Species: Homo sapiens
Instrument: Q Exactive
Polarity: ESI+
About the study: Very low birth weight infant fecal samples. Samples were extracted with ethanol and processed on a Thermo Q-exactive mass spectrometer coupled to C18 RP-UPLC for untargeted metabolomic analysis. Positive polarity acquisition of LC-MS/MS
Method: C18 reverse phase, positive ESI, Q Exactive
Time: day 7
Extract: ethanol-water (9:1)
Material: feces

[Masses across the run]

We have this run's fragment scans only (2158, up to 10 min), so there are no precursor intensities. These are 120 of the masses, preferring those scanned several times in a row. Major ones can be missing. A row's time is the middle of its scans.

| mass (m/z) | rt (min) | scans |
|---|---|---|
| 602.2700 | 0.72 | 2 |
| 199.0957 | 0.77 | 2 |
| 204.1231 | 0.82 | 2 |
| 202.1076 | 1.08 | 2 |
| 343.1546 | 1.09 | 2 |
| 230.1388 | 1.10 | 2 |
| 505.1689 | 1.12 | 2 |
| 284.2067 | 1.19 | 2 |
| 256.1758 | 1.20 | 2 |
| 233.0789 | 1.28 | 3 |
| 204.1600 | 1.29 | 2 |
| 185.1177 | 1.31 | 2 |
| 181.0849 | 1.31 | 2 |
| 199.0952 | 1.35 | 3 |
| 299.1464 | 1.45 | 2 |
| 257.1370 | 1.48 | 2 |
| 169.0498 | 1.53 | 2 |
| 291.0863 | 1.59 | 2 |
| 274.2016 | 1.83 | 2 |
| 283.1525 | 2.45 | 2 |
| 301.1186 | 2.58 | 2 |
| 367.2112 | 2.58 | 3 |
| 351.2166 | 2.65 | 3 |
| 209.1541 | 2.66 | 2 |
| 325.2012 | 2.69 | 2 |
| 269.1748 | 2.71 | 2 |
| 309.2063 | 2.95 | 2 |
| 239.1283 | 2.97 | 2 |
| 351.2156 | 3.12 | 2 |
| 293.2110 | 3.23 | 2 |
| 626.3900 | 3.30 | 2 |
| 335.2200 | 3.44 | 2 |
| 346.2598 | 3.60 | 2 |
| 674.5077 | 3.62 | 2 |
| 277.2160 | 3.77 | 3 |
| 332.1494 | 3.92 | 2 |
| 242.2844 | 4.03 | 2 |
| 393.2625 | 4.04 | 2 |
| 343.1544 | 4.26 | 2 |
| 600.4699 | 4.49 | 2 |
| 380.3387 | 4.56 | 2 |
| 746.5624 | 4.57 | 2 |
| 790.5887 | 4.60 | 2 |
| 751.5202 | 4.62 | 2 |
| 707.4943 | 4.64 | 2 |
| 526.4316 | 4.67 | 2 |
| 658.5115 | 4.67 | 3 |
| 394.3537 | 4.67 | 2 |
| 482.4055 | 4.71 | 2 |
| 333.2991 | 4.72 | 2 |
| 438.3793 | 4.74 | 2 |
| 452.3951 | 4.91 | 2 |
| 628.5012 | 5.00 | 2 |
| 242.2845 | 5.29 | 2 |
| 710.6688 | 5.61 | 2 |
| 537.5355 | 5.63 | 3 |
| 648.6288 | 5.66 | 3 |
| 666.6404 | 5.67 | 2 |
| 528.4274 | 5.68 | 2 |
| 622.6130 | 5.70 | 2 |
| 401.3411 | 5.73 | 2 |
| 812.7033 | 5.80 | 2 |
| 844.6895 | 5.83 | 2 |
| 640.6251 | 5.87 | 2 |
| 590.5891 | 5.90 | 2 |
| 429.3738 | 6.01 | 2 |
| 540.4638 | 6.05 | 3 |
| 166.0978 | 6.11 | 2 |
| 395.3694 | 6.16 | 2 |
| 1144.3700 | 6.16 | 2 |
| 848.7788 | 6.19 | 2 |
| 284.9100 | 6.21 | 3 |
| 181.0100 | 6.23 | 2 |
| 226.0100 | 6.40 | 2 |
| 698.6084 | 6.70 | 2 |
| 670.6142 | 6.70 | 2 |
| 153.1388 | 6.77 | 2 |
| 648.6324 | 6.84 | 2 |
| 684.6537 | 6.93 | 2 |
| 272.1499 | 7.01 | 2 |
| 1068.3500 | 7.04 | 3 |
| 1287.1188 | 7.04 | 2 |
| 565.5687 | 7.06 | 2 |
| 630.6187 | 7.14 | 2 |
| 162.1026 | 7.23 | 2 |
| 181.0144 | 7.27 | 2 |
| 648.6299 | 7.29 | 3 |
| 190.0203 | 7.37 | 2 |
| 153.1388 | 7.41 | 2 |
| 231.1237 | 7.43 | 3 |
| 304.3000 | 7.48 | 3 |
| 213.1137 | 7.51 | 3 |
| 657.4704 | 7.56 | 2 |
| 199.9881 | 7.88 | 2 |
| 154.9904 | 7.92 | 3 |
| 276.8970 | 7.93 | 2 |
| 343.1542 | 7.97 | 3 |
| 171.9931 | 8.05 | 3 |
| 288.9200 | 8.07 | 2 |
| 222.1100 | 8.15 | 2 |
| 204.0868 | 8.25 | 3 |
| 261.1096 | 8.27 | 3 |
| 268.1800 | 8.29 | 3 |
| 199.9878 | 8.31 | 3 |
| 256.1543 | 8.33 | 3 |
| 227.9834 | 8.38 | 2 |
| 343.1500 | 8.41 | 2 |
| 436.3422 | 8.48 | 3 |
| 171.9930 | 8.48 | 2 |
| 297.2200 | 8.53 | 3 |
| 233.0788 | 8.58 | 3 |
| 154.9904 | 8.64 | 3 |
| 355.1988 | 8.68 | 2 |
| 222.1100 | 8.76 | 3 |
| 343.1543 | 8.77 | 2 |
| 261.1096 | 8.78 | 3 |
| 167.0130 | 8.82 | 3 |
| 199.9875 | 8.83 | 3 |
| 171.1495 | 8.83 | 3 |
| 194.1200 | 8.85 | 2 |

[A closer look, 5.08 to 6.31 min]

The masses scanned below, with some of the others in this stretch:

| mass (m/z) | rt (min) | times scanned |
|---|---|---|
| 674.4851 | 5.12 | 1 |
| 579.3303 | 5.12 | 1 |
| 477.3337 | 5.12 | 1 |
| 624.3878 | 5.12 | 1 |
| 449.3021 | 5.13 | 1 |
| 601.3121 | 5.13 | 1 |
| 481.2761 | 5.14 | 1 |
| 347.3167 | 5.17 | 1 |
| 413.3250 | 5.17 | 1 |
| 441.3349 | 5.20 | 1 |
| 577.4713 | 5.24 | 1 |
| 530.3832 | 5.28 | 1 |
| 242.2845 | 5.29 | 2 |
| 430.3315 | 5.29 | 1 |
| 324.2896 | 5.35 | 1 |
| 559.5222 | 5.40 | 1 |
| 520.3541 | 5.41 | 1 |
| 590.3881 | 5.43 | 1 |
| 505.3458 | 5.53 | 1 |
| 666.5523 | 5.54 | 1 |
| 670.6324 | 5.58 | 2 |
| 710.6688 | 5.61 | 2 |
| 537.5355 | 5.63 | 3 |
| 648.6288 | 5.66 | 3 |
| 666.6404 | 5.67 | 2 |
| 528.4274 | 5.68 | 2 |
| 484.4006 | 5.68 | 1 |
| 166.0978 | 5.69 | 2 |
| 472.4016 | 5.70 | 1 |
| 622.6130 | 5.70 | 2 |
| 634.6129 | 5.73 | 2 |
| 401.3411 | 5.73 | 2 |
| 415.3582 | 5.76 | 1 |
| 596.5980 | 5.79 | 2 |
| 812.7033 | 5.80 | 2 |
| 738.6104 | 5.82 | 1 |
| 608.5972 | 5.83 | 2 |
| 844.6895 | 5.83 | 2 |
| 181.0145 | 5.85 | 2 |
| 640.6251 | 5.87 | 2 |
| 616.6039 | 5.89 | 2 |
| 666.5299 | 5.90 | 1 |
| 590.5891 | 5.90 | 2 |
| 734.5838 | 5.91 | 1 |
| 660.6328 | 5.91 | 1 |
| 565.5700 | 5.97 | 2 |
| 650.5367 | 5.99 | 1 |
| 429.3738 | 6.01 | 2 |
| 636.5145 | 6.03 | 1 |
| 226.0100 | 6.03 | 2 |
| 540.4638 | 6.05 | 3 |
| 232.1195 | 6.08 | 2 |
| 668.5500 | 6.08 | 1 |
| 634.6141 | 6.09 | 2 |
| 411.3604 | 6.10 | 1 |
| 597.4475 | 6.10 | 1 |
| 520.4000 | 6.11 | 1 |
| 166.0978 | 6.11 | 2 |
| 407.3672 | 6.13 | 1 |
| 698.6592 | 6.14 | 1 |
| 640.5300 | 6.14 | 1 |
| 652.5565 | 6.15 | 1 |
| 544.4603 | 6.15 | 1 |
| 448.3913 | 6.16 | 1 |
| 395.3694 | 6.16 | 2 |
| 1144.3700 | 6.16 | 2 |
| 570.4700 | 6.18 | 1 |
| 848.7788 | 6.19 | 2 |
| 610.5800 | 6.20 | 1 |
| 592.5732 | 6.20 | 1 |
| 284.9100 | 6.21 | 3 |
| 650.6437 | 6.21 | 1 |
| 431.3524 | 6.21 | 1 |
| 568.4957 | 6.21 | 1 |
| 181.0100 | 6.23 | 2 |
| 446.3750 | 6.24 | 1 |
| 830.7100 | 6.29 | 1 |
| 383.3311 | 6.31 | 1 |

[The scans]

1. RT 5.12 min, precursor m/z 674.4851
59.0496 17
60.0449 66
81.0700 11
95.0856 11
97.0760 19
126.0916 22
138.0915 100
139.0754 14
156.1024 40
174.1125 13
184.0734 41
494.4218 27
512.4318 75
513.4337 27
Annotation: Neutral losses: C6H10O5 to 512.4318, C6H12O6 to 494.4218. Low-mass fragments fit 97.0760 C5H9N2+, 95.0856 C7H11+, 81.0700 C6H9+, 60.0449 C2H6NO+, 59.0496 C3H7O+. Tentative formulas, best first: C36H68NO10+, score 0.32. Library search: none.

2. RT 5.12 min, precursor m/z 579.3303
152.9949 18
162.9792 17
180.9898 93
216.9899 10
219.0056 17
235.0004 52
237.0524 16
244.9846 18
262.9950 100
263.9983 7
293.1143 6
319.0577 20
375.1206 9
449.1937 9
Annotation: Ion formula probably C28H52O10P+.
Peaks: m/z 449.1937 C20H34O9P+ loss of C8H18O | m/z 293.1143 C12H22O6P+ | m/z 262.9950 C8H8O8P+ | m/z 244.9846 C8H6O7P+ | m/z 237.0524 C8H14O6P+ | m/z 235.0004 C7H8O7P+ | m/z 219.0056 C7H8O6P+ | m/z 216.9899 C7H6O6P+ | m/z 180.9898 C4H6O6P+ | m/z 162.9792 C4H4O5P+ | m/z 152.9949 C3H6O5P+

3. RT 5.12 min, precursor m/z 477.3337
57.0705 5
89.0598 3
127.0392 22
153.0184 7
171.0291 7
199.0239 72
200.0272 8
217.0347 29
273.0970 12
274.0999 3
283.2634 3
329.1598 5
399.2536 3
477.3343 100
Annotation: Ion formula probably C30H46NaO3+. Another ion of the same compound would help confirm this.

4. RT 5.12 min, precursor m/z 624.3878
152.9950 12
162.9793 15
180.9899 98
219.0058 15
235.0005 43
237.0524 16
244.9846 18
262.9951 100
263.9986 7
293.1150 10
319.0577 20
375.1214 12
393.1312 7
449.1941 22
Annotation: Ion formula probably C30H59NO10P+.
Peaks: m/z 319.0577 C12H16O8P+ | m/z 293.1150 C12H22O6P+ | m/z 262.9951 C8H8O8P+ | m/z 244.9846 C8H6O7P+ | m/z 237.0524 C8H14O6P+ | m/z 235.0005 C7H8O7P+ | m/z 219.0058 C7H8O6P+ | m/z 180.9899 C4H6O6P+ | m/z 162.9793 C4H4O5P+ | m/z 152.9950 C3H6O5P+

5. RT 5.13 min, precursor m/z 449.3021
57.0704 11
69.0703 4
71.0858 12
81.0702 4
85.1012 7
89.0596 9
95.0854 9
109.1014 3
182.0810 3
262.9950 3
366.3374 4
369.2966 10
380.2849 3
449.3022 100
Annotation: Ion C28H42NaO3+, likely [M+Na]+ of C28H42O3; structure open. A better scan would help confirm this.
Peaks: m/z 449.3022 precursor | m/z 109.1014 C8H13+ | m/z 95.0854 C7H11+ | m/z 85.1012 C6H13+ | m/z 81.0702 C6H9+ | m/z 71.0858 C5H11+ | m/z 69.0703 C5H9+ | m/z 57.0704 C4H9+

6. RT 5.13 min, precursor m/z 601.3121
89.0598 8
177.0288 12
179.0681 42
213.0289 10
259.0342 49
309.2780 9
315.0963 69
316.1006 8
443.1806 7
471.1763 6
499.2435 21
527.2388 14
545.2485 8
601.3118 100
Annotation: Ion C28H51NaO10P+, likely [M+Na]+ of C28H51O10P; structure open.
Peaks: m/z 601.3118 precursor | m/z 545.2485 C24H43NaO10P+ loss of C4H8 | m/z 527.2388 C24H41NaO9P+ loss of C4H10O | m/z 471.1763 C20H33NaO9P+ loss of C8H18O | m/z 443.1806 C19H33NaO8P+ loss of C9H18O2 | m/z 315.0963 C12H21NaO6P+ | m/z 259.0342 C8H13NaO6P+ | m/z 213.0289 C7H11NaO4P+ | m/z 179.0681 C8H12NaO3+ | m/z 177.0288 C4H11NaO4P+ | m/z 89.0598 C4H9O2+

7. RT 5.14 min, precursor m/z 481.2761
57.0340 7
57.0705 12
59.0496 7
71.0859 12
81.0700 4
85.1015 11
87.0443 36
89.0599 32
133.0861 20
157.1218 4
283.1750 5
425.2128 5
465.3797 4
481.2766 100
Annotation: Ion C24H42NaO8+, likely [M+Na]+ of C24H42O8; structure open. Class: Carboxylic acids and derivatives. Another ion of the same compound would help confirm this.
Peaks: m/z 481.2766 precursor | m/z 425.2128 C20H34NaO8+ loss of C4H8 | m/z 283.1750 C12H27O7+ loss of C12H15NaO | m/z 157.1218 C9H17O2+ | m/z 133.0861 C6H13O3+ | m/z 89.0599 C4H9O2+ | m/z 87.0443 C4H7O2+ | m/z 85.1015 C6H13+ | m/z 81.0700 C6H9+ | m/z 71.0859 C5H11+ | m/z 59.0496 C3H7O+ | m/z 57.0705 C4H9+ | m/z 57.0340 C3H5O+

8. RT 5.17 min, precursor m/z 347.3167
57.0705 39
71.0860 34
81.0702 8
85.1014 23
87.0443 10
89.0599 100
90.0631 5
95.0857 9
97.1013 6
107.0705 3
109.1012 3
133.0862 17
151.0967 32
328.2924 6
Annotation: [M+H]+ of C20H42O4; a weak lead is 2-[2-(2-tetradecoxyethoxy)ethoxy]ethanol, CCCCCCCCCCCCCCOCCOCCOCCO or something close to it. Class: Organooxygen compounds.
Peaks: m/z 151.0967 C6H15O4+ loss of C14H28 | m/z 97.1013 C7H13+ | m/z 95.0857 C7H11+ | m/z 87.0443 C4H7O2+ | m/z 85.1014 C6H13+ | m/z 81.0702 C6H9+ | m/z 71.0860 C5H11+ | m/z 57.0705 C4H9+

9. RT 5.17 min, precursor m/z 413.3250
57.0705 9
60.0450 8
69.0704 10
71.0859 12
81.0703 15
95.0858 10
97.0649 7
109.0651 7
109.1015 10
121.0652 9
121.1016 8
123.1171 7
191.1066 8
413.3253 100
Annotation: [M+Na]+ of C22H46O5; a weak lead is 2-[2-[2-(2-tetradecoxyethoxy)ethoxy]ethoxy]ethanol, CCCCCCCCCCCCCCOCCOCCOCCOCCO or something close to it. Class: Organooxygen compounds. Another ion of the same compound would help confirm this.
Peaks: m/z 413.3253 precursor | m/z 123.1171 C9H15+ | m/z 121.1016 C9H13+ | m/z 121.0652 C8H9O+ | m/z 109.1015 C8H13+ | m/z 109.0651 C7H9O+ | m/z 97.0649 C6H9O+ | m/z 95.0858 C7H11+ | m/z 81.0703 C6H9+ | m/z 71.0859 C5H11+ | m/z 69.0704 C5H9+ | m/z 57.0705 C4H9+

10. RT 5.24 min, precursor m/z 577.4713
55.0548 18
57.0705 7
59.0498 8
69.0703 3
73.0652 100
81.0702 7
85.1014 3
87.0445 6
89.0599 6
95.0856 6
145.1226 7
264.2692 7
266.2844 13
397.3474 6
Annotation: Ion formula probably C32H65O8+.
Peaks: m/z 145.1226 C8H17O2+ | m/z 95.0856 C7H11+ | m/z 87.0445 C4H7O2+ | m/z 81.0702 C6H9+ | m/z 73.0652 C4H9O+ | m/z 59.0498 C3H7O+ | m/z 57.0705 C4H9+ | m/z 55.0548 C4H7+
Possible structures (probability): CCC(O)COC(CC)COC(CC)COC(CC)COC(CC)COC(CC)COC(CC)COC(CC)CO as [M+H-H2O]+ 0.07 | 1,6,11,16,21,26,31,36-octaoxacyclotetracontane, C1CCOCCCCOCCCCOCCCCOCCCCOCCCCOCCCCOCCCCOC1 as [M+H]+ 0.05 | none of these 0.88

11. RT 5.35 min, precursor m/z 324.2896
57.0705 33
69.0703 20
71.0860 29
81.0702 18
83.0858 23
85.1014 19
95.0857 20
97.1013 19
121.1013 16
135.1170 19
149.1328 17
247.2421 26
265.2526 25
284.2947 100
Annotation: Composition C20H38NO2+; not identified further.
Peaks: m/z 265.2526 C18H33O+ loss of C2H5NO | m/z 247.2421 C18H31+ loss of C2H7NO2 | m/z 149.1328 C11H17+ loss of C9H21NO2 | m/z 135.1170 C10H15+ loss of C10H23NO2 | m/z 121.1013 C9H13+ | m/z 97.1013 C7H13+ | m/z 95.0857 C7H11+ | m/z 85.1014 C6H13+ | m/z 83.0858 C6H11+ | m/z 81.0702 C6H9+ | m/z 71.0860 C5H11+ | m/z 69.0703 C5H9+ | m/z 57.0705 C4H9+

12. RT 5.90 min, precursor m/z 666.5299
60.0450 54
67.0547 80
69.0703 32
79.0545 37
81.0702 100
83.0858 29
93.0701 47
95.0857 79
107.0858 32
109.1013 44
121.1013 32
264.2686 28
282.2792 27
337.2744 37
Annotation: Tentative formulas, best first: C39H72NO7+, score 0.60. Assuming C39H72NO7+: assigned ions: 337.2744 C21H37O3+, 282.2792 C18H36NO+, 264.2686 C18H34N+, 121.1013 C9H13+, 109.1013 C8H13+, 107.0858 C8H11+, 95.0857 C7H11+, 93.0701 C7H9+, 83.0858 C6H11+, 81.0702 C6H9+, 79.0545 C6H7+, 69.0703 C5H9+, 67.0547 C5H7+, 60.0450 C2H6NO+. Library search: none.

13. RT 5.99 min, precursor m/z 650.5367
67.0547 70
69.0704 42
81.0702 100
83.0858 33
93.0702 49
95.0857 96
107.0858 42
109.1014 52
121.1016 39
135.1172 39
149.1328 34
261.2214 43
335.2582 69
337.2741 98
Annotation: Ion formula probably C39H72NO6+.
Peaks: m/z 337.2741 C21H37O3+ | m/z 335.2582 C21H35O3+ | m/z 261.2214 C18H29O+ | m/z 149.1328 C11H17+ | m/z 135.1172 C10H15+ | m/z 121.1016 C9H13+ | m/z 109.1014 C8H13+ | m/z 107.0858 C8H11+ | m/z 95.0857 C7H11+ | m/z 93.0702 C7H9+ | m/z 83.0858 C6H11+ | m/z 81.0702 C6H9+ | m/z 69.0704 C5H9+ | m/z 67.0547 C5H7+

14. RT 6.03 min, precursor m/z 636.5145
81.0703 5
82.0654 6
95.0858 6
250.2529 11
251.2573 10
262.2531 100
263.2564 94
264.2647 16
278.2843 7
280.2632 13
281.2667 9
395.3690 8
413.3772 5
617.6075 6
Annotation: Low-mass fragments fit 95.0858 C7H11+, 82.0654 C5H8N+, 81.0703 C6H9+. No confident formula. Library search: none.

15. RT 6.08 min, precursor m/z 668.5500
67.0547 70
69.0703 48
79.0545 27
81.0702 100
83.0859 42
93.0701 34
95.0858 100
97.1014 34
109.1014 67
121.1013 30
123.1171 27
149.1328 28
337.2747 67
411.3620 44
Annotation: Ion formula probably C39H74NO7+.
Peaks: m/z 337.2747 C21H37O3+ | m/z 149.1328 C11H17+ | m/z 123.1171 C9H15+ | m/z 121.1013 C9H13+ | m/z 109.1014 C8H13+ | m/z 97.1014 C7H13+ | m/z 95.0858 C7H11+ | m/z 93.0701 C7H9+ | m/z 83.0859 C6H11+ | m/z 81.0702 C6H9+ | m/z 79.0545 C6H7+ | m/z 69.0703 C5H9+ | m/z 67.0547 C5H7+

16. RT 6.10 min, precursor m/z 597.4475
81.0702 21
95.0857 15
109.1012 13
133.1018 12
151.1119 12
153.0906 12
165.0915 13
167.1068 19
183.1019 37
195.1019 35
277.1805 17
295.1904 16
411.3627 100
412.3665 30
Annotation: Low-mass fragments fit 133.1018 C10H13+, 109.1012 C8H13+, 95.0857 C7H11+, 81.0702 C6H9+. No confident formula. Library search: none.

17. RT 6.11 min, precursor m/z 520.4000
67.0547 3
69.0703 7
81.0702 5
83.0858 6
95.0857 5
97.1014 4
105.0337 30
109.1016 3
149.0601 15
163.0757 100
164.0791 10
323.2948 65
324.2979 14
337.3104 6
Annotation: Ion C31H54NO5+, likely [M+NH4]+ of C31H50O5; structure open.
Peaks: m/z 337.3104 C22H41O2+ loss of C9H13NO3 | m/z 323.2948 C21H39O2+ loss of C10H15NO3 | m/z 163.0757 C10H11O2+ | m/z 149.0601 C9H9O2+ | m/z 105.0337 C7H5O+ | m/z 97.1014 C7H13+ | m/z 95.0857 C7H11+ | m/z 83.0858 C6H11+ | m/z 81.0702 C6H9+ | m/z 69.0703 C5H9+
Possible structures for C31H50O5 [M+NH4]+ (probability): CCCCCCCCC=CCCCCCCCC(=O)OCC(C)OCC(C)OC(=O)c1ccccc1 (in silico) 0.09 | CCCCCCCCC=CCCCCCCCC(=O)OC(C)COC(C)COC(=O)c1ccccc1 (in silico) 0.06 | none of these 0.85

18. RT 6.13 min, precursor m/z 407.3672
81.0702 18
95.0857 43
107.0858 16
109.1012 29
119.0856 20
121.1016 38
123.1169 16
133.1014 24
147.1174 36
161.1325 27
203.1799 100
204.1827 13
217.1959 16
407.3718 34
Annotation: Tentative formulas, best first: C30H47+, score 0.73. Assuming C30H47+: assigned product ions: 217.1959 C16H25+, 203.1799 C15H23+, 161.1325 C12H17+, 147.1174 C11H15+, 133.1014 C10H13+, 123.1169 C9H15+, 121.1016 C9H13+, 119.0856 C9H11+, 109.1012 C8H13+, 107.0858 C8H11+, 95.0857 C7H11+, 81.0702 C6H9+. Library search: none.

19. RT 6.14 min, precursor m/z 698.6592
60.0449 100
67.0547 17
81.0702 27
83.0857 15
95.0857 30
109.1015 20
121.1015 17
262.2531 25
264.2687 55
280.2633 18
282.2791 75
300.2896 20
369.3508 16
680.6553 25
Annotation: Low-mass fragments fit 121.1015 C9H13+, 109.1015 C8H13+, 95.0857 C7H11+, 83.0857 C6H11+, 81.0702 C6H9+, 67.0547 C5H7+, 60.0449 C2H6NO+. No confident formula. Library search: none.

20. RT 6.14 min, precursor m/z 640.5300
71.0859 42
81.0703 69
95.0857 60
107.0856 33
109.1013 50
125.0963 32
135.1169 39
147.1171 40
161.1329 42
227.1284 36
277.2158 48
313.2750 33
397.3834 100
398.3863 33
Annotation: Ion formula probably C41H70NO4+.
Peaks: m/z 397.3834 C29H49+ | m/z 313.2750 C19H37O3+ | m/z 277.2158 C18H29O2+ | m/z 227.1284 C12H19O4+ | m/z 161.1329 C12H17+ | m/z 147.1171 C11H15+ | m/z 135.1169 C10H15+ | m/z 125.0963 C8H13O+ | m/z 109.1013 C8H13+ | m/z 107.0856 C8H11+ | m/z 95.0857 C7H11+ | m/z 81.0703 C6H9+ | m/z 71.0859 C5H11+

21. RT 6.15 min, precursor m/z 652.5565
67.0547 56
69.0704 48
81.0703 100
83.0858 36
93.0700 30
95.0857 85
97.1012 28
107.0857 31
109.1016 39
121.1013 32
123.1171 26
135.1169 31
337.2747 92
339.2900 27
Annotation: Ion formula probably C39H74NO6+.
Peaks: m/z 339.2900 C21H39O3+ | m/z 337.2747 C21H37O3+ | m/z 135.1169 C10H15+ | m/z 123.1171 C9H15+ | m/z 121.1013 C9H13+ | m/z 109.1016 C8H13+ | m/z 107.0857 C8H11+ | m/z 97.1012 C7H13+ | m/z 95.0857 C7H11+ | m/z 93.0700 C7H9+ | m/z 83.0858 C6H11+ | m/z 81.0703 C6H9+ | m/z 69.0704 C5H9+ | m/z 67.0547 C5H7+

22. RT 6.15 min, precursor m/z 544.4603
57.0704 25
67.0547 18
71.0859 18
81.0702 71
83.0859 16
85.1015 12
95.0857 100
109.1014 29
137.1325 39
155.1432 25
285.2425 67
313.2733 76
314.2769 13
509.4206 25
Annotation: Ion formula probably C31H62NO6+.
Peaks: m/z 509.4206 C31H57O5+ loss of H2O + NH3 | m/z 313.2733 C19H37O3+ | m/z 285.2425 C17H33O3+ | m/z 155.1432 C10H19O+ | m/z 137.1325 C10H17+ | m/z 109.1014 C8H13+ | m/z 95.0857 C7H11+ | m/z 85.1015 C6H13+ | m/z 83.0859 C6H11+ | m/z 81.0702 C6H9+ | m/z 71.0859 C5H11+ | m/z 67.0547 C5H7+ | m/z 57.0704 C4H9+

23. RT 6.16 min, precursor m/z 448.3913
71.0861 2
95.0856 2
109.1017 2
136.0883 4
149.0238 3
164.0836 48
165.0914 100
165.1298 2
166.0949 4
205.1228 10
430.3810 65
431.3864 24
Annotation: Neutral losses: H2O to 430.3810. Tentative formulas, best first: C27H50N3O2+, score 0.22. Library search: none.

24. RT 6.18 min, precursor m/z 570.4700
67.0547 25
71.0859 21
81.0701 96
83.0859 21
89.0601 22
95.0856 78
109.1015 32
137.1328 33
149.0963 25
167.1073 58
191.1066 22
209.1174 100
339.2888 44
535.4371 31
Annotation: Low-mass fragments fit 137.1328 C10H17+, 109.1015 C8H13+, 95.0856 C7H11+, 89.0601 C4H9O2+, 83.0859 C6H11+, 81.0701 C6H9+, 71.0859 C5H11+, 67.0547 C5H7+. Often a marker: 89.0601 (polyethylene glycol unit); isomers are possible. Tentative formulas, best first: C33H64NO6+, score 0.42. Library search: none.

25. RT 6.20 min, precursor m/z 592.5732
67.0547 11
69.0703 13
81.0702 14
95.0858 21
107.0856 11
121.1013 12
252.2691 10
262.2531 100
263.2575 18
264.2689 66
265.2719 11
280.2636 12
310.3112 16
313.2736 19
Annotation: Low-mass fragments fit 121.1013 C9H13+, 107.0856 C8H11+, 95.0858 C7H11+, 81.0702 C6H9+, 69.0703 C5H9+, 67.0547 C5H7+. No confident formula. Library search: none.

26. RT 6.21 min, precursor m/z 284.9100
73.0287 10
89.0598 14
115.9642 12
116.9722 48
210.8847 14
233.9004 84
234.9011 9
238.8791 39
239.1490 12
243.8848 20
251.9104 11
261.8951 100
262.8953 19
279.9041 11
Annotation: Reads as inorganic or metal-containing ion.

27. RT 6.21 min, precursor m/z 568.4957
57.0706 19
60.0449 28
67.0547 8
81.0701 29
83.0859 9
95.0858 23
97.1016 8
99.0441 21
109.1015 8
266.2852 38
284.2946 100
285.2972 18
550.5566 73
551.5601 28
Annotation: Low-mass fragments fit 109.1015 C8H13+, 97.1016 C7H13+, 95.0858 C7H11+, 83.0859 C6H11+, 81.0701 C6H9+, 67.0547 C5H7+, 60.0449 C2H6NO+, 57.0706 C4H9+. No confident formula. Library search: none.

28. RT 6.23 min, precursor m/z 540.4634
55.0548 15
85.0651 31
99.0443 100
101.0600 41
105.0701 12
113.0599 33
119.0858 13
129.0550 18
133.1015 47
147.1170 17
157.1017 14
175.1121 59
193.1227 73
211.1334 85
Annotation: Ion formula probably C32H62NO5+.
Peaks: m/z 211.1334 C12H19O3+ | m/z 193.1227 C12H17O2+ | m/z 175.1121 C12H15O+ | m/z 157.1017 C12H13+ | m/z 147.1170 C11H15+ | m/z 133.1015 C10H13+ | m/z 129.0550 C6H9O3+ | m/z 119.0858 C9H11+ | m/z 113.0599 C6H9O2+ | m/z 105.0701 C8H9+ | m/z 101.0600 C5H9O2+ | m/z 99.0443 C5H7O2+ | m/z 85.0651 C5H9O+ | m/z 55.0548 C4H7+

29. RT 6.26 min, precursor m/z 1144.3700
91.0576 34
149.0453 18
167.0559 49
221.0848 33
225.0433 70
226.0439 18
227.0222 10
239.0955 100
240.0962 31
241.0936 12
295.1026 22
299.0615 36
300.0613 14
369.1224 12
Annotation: Reads as siloxane background ion.

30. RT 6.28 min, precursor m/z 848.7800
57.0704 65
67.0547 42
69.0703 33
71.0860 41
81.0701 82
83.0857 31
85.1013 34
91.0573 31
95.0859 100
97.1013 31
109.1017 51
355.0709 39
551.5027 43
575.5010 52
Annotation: Ion formula probably C54H103O6+.

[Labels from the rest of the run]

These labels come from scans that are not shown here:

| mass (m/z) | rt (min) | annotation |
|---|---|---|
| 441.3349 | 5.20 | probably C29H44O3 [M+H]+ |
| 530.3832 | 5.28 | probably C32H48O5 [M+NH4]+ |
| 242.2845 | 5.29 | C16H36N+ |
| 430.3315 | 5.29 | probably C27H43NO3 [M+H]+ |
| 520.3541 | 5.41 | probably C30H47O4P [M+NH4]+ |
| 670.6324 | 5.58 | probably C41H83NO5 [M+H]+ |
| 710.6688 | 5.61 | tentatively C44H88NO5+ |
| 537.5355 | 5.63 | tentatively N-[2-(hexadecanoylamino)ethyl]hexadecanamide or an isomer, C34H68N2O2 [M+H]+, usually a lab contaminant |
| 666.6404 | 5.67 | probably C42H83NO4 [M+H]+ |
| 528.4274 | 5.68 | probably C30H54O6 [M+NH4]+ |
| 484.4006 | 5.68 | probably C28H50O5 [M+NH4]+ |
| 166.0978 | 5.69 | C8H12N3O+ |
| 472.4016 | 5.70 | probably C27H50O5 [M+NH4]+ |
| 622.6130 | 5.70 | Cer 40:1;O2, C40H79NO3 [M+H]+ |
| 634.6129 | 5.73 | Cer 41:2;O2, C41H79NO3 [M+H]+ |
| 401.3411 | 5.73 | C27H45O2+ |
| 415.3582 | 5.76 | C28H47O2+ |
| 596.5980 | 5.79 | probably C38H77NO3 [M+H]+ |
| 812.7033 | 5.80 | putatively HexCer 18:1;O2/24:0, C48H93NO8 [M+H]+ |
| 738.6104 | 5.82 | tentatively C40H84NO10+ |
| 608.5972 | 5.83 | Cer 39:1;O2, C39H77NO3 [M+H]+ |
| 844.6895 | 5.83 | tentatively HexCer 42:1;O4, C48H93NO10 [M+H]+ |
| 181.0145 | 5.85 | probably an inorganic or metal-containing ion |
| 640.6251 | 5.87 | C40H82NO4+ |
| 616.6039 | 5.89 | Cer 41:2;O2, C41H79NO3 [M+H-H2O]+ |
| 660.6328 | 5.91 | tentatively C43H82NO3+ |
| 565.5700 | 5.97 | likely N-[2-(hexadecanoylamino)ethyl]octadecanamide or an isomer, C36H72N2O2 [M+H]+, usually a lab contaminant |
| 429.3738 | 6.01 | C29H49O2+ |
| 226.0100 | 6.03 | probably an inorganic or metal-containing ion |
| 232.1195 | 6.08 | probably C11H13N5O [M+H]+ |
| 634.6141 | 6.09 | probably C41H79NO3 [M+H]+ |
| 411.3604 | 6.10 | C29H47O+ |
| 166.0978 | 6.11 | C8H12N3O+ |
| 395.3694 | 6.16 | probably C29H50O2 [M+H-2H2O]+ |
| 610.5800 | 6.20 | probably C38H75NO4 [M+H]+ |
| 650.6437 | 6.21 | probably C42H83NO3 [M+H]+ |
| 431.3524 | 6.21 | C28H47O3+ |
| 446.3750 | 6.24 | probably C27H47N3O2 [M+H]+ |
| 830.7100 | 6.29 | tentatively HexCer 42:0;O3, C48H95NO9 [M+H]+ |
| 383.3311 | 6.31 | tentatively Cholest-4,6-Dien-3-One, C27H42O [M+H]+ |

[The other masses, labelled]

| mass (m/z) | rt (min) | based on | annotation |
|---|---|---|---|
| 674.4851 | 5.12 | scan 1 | not assigned |
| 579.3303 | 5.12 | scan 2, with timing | probably [M+H]+ of the molecule that gives 601.3121 (C28H51O10P) |
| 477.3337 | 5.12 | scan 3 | tentatively C30H46NaO3+ |
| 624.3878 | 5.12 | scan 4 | tentatively C30H59NO10P+ |
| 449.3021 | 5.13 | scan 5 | probably C28H42O3 [M+Na]+ |
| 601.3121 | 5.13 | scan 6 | probably C28H51O10P [M+Na]+ |
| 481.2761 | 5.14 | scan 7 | probably C24H42O8 [M+Na]+ |
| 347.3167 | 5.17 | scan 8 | tentatively 2-[2-(2-tetradecoxyethoxy)ethoxy]ethanol or an isomer, C20H42O4 [M+H]+, usually a lab contaminant |
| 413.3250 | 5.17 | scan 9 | tentatively 2-[2-[2-(2-tetradecoxyethoxy)ethoxy]ethoxy]ethanol or an isomer, C22H46O5 [M+Na]+, usually a lab contaminant |
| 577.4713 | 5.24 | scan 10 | tentatively C32H65O8+ |
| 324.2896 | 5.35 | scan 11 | C20H38NO2+ |
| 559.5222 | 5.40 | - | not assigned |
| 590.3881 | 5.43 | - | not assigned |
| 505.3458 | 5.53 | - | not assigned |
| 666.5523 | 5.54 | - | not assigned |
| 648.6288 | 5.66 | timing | probably [M+H-H2O]+ of the molecule that gives 666.6404 (C42H83NO4) |
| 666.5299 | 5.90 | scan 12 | not assigned |
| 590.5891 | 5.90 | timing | probably [M+H-H2O]+ of the molecule that gives 608.5972 (Cer 39:1;O2) |
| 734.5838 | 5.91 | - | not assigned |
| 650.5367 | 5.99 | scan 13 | tentatively C39H72NO6+ |
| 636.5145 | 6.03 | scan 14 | not assigned |
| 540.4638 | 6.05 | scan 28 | tentatively C32H62NO5+ |
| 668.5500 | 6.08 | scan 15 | tentatively C39H74NO7+ |
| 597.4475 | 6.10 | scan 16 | not assigned |
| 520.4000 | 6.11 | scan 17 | probably C31H50O5 [M+NH4]+ |
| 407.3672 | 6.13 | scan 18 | not assigned |
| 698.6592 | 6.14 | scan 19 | not assigned |
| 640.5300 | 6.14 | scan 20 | tentatively C41H70NO4+ |
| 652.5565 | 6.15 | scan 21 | tentatively C39H74NO6+ |
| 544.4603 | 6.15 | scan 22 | tentatively C31H62NO6+ |
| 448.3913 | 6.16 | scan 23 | not assigned |
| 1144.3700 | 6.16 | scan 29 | probably a siloxane background ion |
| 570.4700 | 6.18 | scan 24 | not assigned |
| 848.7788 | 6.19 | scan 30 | perhaps an isotope peak of C54H103O6+ |
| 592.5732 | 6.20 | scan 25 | not assigned |
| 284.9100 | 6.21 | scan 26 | probably an inorganic or metal-containing ion |
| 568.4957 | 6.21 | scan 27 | not assigned |
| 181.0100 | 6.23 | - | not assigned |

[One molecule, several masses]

- At 5.13 min, 2 masses probably come from one molecule, C28H51O10P: 601.3121 [M+Na]+ and 579.3303 [M+H]+.
- At 5.67 min, 2 masses probably come from one molecule, C42H83NO4: 666.6404 [M+H]+ and 648.6288 [M+H-H2O]+.
- At 5.83 min, 2 masses probably come from one molecule, Cer 39:1;O2 (C39H77NO3): 608.5972 [M+H]+ and 590.5891 [M+H-H2O]+.